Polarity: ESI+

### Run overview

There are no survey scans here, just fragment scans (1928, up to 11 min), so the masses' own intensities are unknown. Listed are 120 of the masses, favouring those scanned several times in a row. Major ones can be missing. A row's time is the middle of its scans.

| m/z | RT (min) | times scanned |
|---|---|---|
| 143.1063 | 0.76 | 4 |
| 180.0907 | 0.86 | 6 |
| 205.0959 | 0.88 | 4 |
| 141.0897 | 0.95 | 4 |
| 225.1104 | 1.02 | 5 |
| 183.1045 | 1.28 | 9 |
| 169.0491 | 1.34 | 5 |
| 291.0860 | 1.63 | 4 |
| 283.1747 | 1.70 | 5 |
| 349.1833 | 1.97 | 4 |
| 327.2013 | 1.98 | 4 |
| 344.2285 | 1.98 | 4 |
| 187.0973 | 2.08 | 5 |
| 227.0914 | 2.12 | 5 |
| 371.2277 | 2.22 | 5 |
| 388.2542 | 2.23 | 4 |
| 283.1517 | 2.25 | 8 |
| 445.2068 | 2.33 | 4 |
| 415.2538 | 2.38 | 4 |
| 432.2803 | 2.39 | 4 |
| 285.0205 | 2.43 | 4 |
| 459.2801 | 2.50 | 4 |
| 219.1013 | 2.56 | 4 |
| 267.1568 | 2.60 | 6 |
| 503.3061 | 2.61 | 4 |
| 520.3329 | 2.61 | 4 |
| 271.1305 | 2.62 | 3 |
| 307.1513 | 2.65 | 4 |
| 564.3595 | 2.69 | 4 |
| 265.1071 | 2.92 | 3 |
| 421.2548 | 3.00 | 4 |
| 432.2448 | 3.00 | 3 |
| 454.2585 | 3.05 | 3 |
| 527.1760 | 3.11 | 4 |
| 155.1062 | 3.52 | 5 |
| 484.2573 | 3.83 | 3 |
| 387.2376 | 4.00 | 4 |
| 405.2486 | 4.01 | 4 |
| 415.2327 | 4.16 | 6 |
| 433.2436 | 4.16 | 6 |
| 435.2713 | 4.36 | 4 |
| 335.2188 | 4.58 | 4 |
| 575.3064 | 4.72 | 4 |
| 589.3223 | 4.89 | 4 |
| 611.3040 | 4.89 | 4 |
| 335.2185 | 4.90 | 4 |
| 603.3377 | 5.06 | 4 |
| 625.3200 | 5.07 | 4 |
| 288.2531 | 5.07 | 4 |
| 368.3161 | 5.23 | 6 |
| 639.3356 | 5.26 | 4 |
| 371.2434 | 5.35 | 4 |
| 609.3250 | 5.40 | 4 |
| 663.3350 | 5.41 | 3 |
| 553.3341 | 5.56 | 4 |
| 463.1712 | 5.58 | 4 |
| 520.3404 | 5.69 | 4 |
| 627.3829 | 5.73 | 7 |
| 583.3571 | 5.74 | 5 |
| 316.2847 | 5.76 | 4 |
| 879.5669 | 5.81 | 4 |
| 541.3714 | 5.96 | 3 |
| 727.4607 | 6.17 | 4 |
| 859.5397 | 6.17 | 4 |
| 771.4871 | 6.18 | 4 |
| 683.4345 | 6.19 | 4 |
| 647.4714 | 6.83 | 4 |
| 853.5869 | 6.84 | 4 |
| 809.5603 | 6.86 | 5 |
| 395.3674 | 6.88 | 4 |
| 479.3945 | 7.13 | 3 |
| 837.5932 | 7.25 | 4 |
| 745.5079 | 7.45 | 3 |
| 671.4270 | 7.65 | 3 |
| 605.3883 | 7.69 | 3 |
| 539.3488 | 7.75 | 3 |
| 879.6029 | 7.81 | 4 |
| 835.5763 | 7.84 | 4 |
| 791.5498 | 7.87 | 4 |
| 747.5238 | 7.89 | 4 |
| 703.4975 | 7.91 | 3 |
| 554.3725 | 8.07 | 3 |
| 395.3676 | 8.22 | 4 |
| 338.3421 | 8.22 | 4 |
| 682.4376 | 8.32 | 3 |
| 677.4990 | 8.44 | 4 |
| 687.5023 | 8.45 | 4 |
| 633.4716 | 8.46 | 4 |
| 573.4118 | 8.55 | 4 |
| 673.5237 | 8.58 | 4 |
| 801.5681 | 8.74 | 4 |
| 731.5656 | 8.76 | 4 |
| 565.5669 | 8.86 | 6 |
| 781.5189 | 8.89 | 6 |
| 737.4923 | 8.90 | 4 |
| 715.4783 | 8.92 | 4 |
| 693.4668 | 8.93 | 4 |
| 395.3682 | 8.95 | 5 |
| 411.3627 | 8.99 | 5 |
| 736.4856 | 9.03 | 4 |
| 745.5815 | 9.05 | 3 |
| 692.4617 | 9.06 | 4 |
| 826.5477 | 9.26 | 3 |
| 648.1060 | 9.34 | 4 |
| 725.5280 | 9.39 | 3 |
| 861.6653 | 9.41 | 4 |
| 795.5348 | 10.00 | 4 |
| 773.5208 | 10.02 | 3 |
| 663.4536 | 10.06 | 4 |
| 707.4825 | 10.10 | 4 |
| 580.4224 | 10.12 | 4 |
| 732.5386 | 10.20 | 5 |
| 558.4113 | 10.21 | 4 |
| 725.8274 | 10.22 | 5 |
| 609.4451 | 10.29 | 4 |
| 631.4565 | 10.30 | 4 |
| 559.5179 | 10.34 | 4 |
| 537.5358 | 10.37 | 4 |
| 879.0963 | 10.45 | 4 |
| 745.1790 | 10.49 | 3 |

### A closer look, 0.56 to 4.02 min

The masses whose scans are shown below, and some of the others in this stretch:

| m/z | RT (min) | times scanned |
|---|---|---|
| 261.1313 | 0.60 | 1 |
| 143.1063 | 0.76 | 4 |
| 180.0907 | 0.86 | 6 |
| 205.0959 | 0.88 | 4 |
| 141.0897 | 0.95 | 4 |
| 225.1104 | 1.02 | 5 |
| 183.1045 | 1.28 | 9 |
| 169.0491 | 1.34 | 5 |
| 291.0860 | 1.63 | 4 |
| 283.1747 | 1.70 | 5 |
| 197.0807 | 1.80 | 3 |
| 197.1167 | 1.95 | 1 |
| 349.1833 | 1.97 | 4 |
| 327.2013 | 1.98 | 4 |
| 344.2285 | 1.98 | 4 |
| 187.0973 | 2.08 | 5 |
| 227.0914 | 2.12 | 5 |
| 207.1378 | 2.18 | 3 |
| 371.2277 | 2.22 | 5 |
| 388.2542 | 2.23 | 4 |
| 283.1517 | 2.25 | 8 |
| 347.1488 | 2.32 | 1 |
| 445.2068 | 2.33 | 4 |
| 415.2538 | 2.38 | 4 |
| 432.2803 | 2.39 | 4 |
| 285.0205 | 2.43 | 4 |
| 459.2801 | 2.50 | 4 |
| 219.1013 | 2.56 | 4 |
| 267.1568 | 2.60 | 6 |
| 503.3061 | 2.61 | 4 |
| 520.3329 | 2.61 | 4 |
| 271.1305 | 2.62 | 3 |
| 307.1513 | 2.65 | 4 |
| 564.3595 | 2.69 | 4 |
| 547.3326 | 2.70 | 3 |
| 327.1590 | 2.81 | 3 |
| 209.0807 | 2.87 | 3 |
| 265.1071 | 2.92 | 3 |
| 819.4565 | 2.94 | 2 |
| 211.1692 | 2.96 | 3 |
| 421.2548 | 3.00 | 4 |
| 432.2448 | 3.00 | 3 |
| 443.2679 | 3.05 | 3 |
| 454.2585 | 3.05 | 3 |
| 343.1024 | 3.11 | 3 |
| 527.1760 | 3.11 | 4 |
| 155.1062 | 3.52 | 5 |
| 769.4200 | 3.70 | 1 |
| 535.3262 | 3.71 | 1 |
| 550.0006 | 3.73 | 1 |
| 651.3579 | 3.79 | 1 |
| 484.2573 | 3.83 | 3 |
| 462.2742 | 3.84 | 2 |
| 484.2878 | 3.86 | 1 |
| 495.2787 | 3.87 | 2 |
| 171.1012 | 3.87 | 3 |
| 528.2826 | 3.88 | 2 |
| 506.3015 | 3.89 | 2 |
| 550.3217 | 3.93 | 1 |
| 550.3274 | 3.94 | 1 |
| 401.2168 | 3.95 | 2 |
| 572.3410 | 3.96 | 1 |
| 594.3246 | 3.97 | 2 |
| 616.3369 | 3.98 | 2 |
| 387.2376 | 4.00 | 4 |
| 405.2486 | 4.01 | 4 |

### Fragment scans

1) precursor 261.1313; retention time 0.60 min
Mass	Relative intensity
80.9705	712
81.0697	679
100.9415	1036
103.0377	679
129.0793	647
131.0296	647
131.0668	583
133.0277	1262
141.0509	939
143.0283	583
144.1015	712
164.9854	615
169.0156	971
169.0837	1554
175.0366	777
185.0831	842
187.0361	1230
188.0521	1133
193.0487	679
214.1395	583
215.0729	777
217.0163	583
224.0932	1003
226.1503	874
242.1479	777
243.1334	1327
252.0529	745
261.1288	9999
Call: Best ion formula, uncertain: C10H22NaO6+. Another ion of the same compound would help confirm this.

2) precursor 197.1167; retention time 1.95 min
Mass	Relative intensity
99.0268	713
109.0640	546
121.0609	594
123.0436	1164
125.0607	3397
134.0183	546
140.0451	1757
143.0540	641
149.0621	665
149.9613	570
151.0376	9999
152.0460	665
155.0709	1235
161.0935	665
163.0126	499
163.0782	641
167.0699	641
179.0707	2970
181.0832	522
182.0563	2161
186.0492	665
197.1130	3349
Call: Ion C11H17O3+, likely [M+H]+ of C11H16O3; structure open.

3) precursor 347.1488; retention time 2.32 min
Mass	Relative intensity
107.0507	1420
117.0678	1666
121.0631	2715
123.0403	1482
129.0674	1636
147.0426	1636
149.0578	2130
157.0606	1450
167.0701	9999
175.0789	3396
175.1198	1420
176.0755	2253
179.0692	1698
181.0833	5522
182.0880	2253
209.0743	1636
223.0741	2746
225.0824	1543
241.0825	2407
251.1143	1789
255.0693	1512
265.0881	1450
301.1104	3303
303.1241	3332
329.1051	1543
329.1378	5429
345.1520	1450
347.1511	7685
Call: Losses from the precursor: H2O to 329.1378. Low-mass fragments fit 157.0606 C6H9N2O3+. Formula: undetermined. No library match.

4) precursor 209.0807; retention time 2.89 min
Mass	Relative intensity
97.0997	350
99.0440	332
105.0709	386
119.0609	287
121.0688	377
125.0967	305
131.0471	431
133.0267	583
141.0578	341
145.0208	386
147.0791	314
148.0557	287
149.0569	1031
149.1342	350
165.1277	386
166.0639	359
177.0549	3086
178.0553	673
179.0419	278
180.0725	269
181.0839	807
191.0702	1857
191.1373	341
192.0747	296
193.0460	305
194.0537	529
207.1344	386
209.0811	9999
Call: Ion formula C11H13O4+; adduct and structure open.

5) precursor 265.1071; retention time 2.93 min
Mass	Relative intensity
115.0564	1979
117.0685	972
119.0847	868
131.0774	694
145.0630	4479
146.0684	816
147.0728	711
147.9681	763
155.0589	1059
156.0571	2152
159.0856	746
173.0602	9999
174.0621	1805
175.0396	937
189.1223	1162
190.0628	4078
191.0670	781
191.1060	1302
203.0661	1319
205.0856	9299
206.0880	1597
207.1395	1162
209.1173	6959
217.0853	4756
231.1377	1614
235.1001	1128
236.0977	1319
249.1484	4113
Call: Ion formula C14H17O5+; adduct and structure open. This scan alone may not settle the call. (p = 0.95).
Fragment ions: 119.0847 C9H11+; 156.0571 C11H8O+•; 173.0602 C11H9O2+ loss of C3H8O3; 175.0396 C10H7O3+ loss of C4H10O2; 190.0628 C11H10O3+•; 191.1060 C12H15O2+ loss of C2H2O3; 205.0856 C12H13O3+ loss of C2H4O2; 209.1173 C12H17O3+ loss of C2O2; 217.0853 C13H13O3+ loss of CH4O2

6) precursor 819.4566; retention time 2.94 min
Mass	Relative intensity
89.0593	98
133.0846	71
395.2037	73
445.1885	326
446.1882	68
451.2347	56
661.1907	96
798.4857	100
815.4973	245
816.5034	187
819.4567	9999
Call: Best ion formula, uncertain: C35H72NaO19+. Another ion of the same compound would help confirm this.

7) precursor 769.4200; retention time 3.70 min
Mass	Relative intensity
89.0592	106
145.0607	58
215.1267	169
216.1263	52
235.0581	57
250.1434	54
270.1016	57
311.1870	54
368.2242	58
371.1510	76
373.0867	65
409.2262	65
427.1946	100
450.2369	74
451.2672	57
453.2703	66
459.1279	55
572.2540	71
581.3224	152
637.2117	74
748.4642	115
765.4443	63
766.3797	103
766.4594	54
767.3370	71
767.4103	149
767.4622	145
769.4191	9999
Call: Best ion formula, uncertain: C34H66NaO17+. Another ion of the same compound would help confirm this.

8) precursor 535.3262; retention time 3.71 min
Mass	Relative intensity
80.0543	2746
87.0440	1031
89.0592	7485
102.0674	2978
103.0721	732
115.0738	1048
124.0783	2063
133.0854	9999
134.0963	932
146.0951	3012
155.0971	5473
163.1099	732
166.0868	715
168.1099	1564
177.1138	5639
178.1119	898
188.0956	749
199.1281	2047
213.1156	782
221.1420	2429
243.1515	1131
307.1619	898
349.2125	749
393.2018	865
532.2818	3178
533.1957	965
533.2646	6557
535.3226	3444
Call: Best ion formula, uncertain: C30H47O8+. This scan alone may not settle the call.

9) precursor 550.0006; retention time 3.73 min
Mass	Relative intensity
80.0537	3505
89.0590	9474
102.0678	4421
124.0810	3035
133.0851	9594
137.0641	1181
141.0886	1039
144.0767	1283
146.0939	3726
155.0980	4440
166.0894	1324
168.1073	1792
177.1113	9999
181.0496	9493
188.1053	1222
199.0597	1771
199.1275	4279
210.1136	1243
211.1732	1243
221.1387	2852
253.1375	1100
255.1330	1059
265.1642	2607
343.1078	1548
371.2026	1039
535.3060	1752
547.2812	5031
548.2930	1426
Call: Low-mass fragments fit 89.0590 C4H9O2+. Formula: undetermined. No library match.

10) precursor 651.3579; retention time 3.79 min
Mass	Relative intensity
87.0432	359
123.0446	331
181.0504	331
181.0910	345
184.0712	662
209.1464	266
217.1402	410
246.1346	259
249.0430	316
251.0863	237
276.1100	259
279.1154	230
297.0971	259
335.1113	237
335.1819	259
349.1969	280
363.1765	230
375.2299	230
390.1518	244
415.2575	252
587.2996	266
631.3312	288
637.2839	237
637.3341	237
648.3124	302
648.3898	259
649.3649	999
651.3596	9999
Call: Low-mass fragments fit 123.0446 C7H7O2+, 87.0432 C4H7O2+. Formula: undetermined. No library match.

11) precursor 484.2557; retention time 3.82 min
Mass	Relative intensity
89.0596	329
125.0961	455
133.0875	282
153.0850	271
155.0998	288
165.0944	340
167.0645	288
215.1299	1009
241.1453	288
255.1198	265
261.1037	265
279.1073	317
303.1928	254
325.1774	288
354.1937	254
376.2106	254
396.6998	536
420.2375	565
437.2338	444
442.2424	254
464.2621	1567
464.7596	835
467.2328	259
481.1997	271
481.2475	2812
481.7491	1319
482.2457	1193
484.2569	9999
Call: Losses from the precursor: CH2O2 + H2O to 420.2375. Low-mass fragments fit 125.0961 C8H13O+, 89.0596 C4H9O2+. Formula: undetermined. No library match.

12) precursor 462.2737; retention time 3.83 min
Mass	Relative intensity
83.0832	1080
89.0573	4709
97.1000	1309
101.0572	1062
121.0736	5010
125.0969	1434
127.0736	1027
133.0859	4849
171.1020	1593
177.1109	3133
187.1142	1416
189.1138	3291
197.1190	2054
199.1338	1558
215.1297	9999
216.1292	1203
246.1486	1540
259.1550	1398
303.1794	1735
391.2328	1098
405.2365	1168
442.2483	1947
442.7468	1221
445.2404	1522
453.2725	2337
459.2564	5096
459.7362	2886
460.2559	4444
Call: Low-mass fragments fit 171.1020 C9H15O3+, 133.0859 C6H13O3+. Formula: undetermined. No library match.

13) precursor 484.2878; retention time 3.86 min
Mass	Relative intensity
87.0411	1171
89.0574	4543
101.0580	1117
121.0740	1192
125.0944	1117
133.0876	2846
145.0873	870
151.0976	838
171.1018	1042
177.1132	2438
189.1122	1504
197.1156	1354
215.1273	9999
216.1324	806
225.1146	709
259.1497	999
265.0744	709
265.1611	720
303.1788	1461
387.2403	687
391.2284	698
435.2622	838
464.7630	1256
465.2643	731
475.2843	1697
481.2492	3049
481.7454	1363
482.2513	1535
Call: Best ion formula, uncertain: C25H42NO8+. This scan alone may not settle the call.

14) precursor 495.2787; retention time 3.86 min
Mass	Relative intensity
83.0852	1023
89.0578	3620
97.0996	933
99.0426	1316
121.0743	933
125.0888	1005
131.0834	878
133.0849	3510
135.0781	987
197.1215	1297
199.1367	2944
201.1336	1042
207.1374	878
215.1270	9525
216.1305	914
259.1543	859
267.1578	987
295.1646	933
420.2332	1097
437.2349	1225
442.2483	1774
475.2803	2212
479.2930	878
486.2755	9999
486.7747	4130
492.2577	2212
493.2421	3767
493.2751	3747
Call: Best ion formula, uncertain: C23H43O11+. This scan alone may not settle the call. Some main peaks are unassigned, so the spectrum may be mixed.

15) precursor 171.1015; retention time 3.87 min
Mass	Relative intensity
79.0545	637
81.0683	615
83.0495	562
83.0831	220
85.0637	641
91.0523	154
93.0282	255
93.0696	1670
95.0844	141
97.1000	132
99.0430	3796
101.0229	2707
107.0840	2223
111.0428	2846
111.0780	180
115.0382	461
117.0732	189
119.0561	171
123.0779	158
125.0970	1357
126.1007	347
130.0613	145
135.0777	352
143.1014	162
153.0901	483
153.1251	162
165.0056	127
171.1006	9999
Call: Ion C9H15O3+, likely [M+H]+ of C9H14O3; structure open. This scan alone may not settle the call. (p = 0.82).
Fragment ions: 79.0545 C6H7+ loss of C3H8O3; 83.0495 C5H7O+ loss of C4H8O2; 85.0637 C5H9O+ loss of C4H6O2; 93.0696 C7H9+ loss of C2H6O3; 99.0430 C5H7O2+ loss of C4H8O; 101.0229 C4H5O3+ loss of C5H10; 115.0382 C5H7O3+ loss of C4H8; 153.0901 C9H13O2+ loss of H2O; 171.1006 C9H15O3+ (precursor)
Candidates for C9H14O3 [M+H]+, with the chance of each: 0.10 4-methoxy-2-propyl-2,3-dihydropyran-6-one, CCCC1CC(OC)=CC(=O)O1; 0.90 none of these

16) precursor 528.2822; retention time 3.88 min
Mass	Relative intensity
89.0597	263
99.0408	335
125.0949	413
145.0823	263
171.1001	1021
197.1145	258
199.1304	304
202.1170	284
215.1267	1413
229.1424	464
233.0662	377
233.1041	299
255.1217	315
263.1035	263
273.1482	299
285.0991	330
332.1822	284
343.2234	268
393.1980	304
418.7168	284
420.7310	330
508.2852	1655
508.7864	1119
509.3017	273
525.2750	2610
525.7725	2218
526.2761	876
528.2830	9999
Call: Low-mass fragments fit 89.0597 C4H9O2+. Formula: undetermined. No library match.

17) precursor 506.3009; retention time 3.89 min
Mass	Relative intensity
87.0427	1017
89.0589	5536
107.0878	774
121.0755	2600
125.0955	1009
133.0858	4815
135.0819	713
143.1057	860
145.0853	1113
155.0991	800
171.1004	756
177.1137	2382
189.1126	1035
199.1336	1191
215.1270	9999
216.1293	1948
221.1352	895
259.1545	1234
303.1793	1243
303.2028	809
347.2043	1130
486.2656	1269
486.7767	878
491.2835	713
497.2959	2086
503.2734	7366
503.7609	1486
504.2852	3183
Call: Low-mass fragments fit 133.0858 C6H13O3+, 121.0755 C7H9N2+, 89.0589 C4H9O2+. Formula: undetermined. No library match.

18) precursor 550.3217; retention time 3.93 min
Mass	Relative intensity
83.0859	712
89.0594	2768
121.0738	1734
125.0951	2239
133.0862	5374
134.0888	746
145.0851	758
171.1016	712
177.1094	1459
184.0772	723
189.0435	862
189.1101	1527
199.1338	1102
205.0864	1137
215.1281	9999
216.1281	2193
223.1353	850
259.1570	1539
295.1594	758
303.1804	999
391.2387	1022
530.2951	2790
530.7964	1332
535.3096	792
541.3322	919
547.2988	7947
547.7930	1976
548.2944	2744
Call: Low-mass fragments fit 171.1016 C9H15O3+, 133.0862 C6H13O3+, 89.0594 C4H9O2+, 83.0859 C6H11+. Formula: undetermined. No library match.

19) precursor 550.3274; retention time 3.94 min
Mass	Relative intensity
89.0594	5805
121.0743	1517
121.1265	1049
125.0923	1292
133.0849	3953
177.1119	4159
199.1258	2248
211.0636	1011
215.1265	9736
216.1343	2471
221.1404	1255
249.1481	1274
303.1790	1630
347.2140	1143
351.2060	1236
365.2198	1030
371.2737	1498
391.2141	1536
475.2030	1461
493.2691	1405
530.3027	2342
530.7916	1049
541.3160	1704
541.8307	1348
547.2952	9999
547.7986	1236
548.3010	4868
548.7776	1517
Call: Low-mass fragments fit 89.0594 C4H9O2+. Formula: undetermined. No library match.

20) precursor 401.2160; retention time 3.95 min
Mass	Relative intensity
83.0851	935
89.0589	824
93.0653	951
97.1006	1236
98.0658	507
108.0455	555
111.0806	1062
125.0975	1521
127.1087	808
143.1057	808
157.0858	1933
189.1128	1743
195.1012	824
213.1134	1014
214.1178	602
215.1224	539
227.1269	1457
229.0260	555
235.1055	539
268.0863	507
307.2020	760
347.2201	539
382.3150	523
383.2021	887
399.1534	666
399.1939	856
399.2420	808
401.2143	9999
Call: Best ion formula, uncertain: C20H33O8+.

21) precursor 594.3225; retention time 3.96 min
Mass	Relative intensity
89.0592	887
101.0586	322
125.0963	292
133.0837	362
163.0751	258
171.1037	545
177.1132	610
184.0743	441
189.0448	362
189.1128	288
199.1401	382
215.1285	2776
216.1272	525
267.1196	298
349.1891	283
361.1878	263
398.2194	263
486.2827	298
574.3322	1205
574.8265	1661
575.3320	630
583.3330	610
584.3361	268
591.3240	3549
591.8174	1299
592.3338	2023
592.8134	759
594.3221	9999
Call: Best ion formula, uncertain: C24H49N3NaO12+. Another ion of the same compound would help confirm this.

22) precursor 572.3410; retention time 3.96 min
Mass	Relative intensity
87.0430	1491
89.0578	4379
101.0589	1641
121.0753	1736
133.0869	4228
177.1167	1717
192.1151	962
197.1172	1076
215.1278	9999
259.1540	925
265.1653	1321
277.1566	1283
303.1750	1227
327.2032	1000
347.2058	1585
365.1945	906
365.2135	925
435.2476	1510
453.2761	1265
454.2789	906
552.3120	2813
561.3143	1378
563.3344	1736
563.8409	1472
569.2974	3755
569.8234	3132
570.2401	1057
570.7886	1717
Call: Best ion formula, uncertain: C24H50N3O12+. This scan alone may not settle the call.

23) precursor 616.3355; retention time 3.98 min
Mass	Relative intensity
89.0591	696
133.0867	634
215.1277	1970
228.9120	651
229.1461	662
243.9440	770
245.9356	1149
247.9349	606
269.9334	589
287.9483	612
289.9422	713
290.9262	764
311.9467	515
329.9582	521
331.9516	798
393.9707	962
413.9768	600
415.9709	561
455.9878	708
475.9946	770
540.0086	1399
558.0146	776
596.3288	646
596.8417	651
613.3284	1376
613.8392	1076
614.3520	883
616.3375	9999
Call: Losses from the precursor: HF to 596.3288. Low-mass fragments fit 89.0591 C4H9O2+. Formula: undetermined. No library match.

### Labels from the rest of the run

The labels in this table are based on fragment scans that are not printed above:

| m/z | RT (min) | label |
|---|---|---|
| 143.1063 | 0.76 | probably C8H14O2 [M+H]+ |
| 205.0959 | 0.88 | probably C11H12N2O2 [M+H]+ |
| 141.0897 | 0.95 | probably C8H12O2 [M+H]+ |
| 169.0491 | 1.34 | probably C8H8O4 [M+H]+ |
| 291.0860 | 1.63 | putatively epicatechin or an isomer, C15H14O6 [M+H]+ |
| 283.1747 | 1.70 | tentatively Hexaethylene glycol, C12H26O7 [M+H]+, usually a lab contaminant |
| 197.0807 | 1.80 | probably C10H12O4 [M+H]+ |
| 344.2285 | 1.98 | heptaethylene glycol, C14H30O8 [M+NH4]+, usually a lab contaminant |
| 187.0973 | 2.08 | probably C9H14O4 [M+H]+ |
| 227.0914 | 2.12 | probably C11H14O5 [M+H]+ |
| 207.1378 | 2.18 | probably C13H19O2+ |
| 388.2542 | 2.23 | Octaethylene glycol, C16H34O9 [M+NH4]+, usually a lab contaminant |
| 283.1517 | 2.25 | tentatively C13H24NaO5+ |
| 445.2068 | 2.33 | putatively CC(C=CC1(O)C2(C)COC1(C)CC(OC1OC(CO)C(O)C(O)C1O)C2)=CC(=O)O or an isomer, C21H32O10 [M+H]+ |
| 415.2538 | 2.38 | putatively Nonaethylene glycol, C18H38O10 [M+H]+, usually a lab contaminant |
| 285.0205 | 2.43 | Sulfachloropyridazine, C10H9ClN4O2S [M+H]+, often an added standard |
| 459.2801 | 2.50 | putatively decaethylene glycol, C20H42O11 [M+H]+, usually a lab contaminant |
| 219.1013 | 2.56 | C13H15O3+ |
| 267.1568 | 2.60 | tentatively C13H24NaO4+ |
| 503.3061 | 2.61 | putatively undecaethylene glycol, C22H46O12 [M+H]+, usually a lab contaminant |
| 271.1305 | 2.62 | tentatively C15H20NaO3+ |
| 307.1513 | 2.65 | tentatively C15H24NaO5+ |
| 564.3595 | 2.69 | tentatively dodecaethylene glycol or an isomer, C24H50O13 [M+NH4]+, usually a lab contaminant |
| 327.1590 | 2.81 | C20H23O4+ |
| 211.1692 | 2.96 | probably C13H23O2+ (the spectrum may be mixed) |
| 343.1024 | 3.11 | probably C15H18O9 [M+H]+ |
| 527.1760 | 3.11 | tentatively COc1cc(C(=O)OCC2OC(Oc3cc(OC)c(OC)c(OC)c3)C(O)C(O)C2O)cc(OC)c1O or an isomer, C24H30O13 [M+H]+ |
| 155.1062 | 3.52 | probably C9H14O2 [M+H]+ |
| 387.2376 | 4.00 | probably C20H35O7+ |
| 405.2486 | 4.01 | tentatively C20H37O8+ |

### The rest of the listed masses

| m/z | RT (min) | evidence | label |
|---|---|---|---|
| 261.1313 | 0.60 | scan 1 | tentatively C10H22NaO6+ |
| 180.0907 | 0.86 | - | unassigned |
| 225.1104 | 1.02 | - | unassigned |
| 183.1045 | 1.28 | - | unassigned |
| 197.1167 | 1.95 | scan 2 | probably C11H16O3 [M+H]+ |
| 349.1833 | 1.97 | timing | probably [M+Na]+ of the molecule that gives 344.2285 (heptaethylene glycol), usually a lab contaminant |
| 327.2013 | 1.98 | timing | probably [M+H]+ of the molecule that gives 344.2285 (heptaethylene glycol), usually a lab contaminant |
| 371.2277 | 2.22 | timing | probably [M+H]+ of the molecule that gives 388.2542 (Octaethylene glycol), usually a lab contaminant |
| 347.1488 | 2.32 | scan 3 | unassigned |
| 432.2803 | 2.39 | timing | probably [M+NH4]+ of the molecule that gives 415.2538 (putatively Nonaethylene glycol), usually a lab contaminant |
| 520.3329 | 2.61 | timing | probably [M+NH4]+ of the molecule that gives 503.3061 (putatively undecaethylene glycol), usually a lab contaminant |
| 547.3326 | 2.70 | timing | probably [M+H]+ of the molecule that gives 564.3595 (tentatively dodecaethylene glycol or an isomer), usually a lab contaminant |
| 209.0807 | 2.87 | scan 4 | probably C11H13O4+ |
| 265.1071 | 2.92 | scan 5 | probably C14H17O5+ |
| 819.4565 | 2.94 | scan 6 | tentatively C35H72NaO19+ |
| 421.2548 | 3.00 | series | likely an ethoxylated polymer, one of a series with steps of C2H4O |
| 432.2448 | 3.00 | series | likely an ethoxylated polymer, one of a series with steps of C2H4O |
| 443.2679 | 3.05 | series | likely an ethoxylated polymer, one of a series with steps of C2H4O |
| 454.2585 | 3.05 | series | likely an ethoxylated polymer, one of a series with steps of C2H4O |
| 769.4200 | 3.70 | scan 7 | tentatively C34H66NaO17+ |
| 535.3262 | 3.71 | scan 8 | tentatively C30H47O8+, in a PEG-type series, so probably a contaminant |
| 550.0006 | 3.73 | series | likely an ethoxylated polymer, one of a series with steps of C2H4O |
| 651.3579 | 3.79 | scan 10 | unassigned |
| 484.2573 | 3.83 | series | likely an ethoxylated polymer, one of a series with steps of C2H4O |
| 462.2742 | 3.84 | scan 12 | unassigned |
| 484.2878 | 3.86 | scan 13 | tentatively C25H42NO8+ |
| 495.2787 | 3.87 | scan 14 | tentatively C23H43O11+ (the spectrum may be mixed), in a PEG-type series, so probably a contaminant |
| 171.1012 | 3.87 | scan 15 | probably C9H14O3 [M+H]+ |
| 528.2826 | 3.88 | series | likely an ethoxylated polymer, one of a series with steps of C2H4O |
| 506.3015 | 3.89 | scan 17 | unassigned |
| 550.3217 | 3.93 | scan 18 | unassigned |
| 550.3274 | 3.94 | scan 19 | unassigned |
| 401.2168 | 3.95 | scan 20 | tentatively C20H33O8+ |
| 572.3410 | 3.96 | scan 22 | tentatively C24H50N3O12+ |
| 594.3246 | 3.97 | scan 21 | tentatively C24H49N3NaO12+ |
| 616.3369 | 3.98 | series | likely an ethoxylated polymer, one of a series with steps of C2H4O |

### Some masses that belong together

- At 1.98 min, 3 masses probably come from one molecule, heptaethylene glycol (C14H30O8), usually a lab contaminant: 344.2285 [M+NH4]+, 327.2013 [M+H]+ and 349.1833 [M+Na]+.
- At 2.23 min, 2 masses probably come from one molecule, Octaethylene glycol (C16H34O9), usually a lab contaminant: 388.2542 [M+NH4]+ and 371.2277 [M+H]+.
- At 2.38 min, 2 masses probably come from one molecule, putatively Nonaethylene glycol (C18H38O10), usually a lab contaminant: 415.2538 [M+H]+ and 432.2803 [M+NH4]+.
- At 2.61 min, 2 masses probably come from one molecule, putatively undecaethylene glycol (C22H46O12), usually a lab contaminant: 503.3061 [M+H]+ and 520.3329 [M+NH4]+.
- At 2.69 min, 2 masses probably come from one molecule, tentatively dodecaethylene glycol or an isomer (C24H50O13), usually a lab contaminant: 564.3595 [M+NH4]+ and 547.3326 [M+H]+.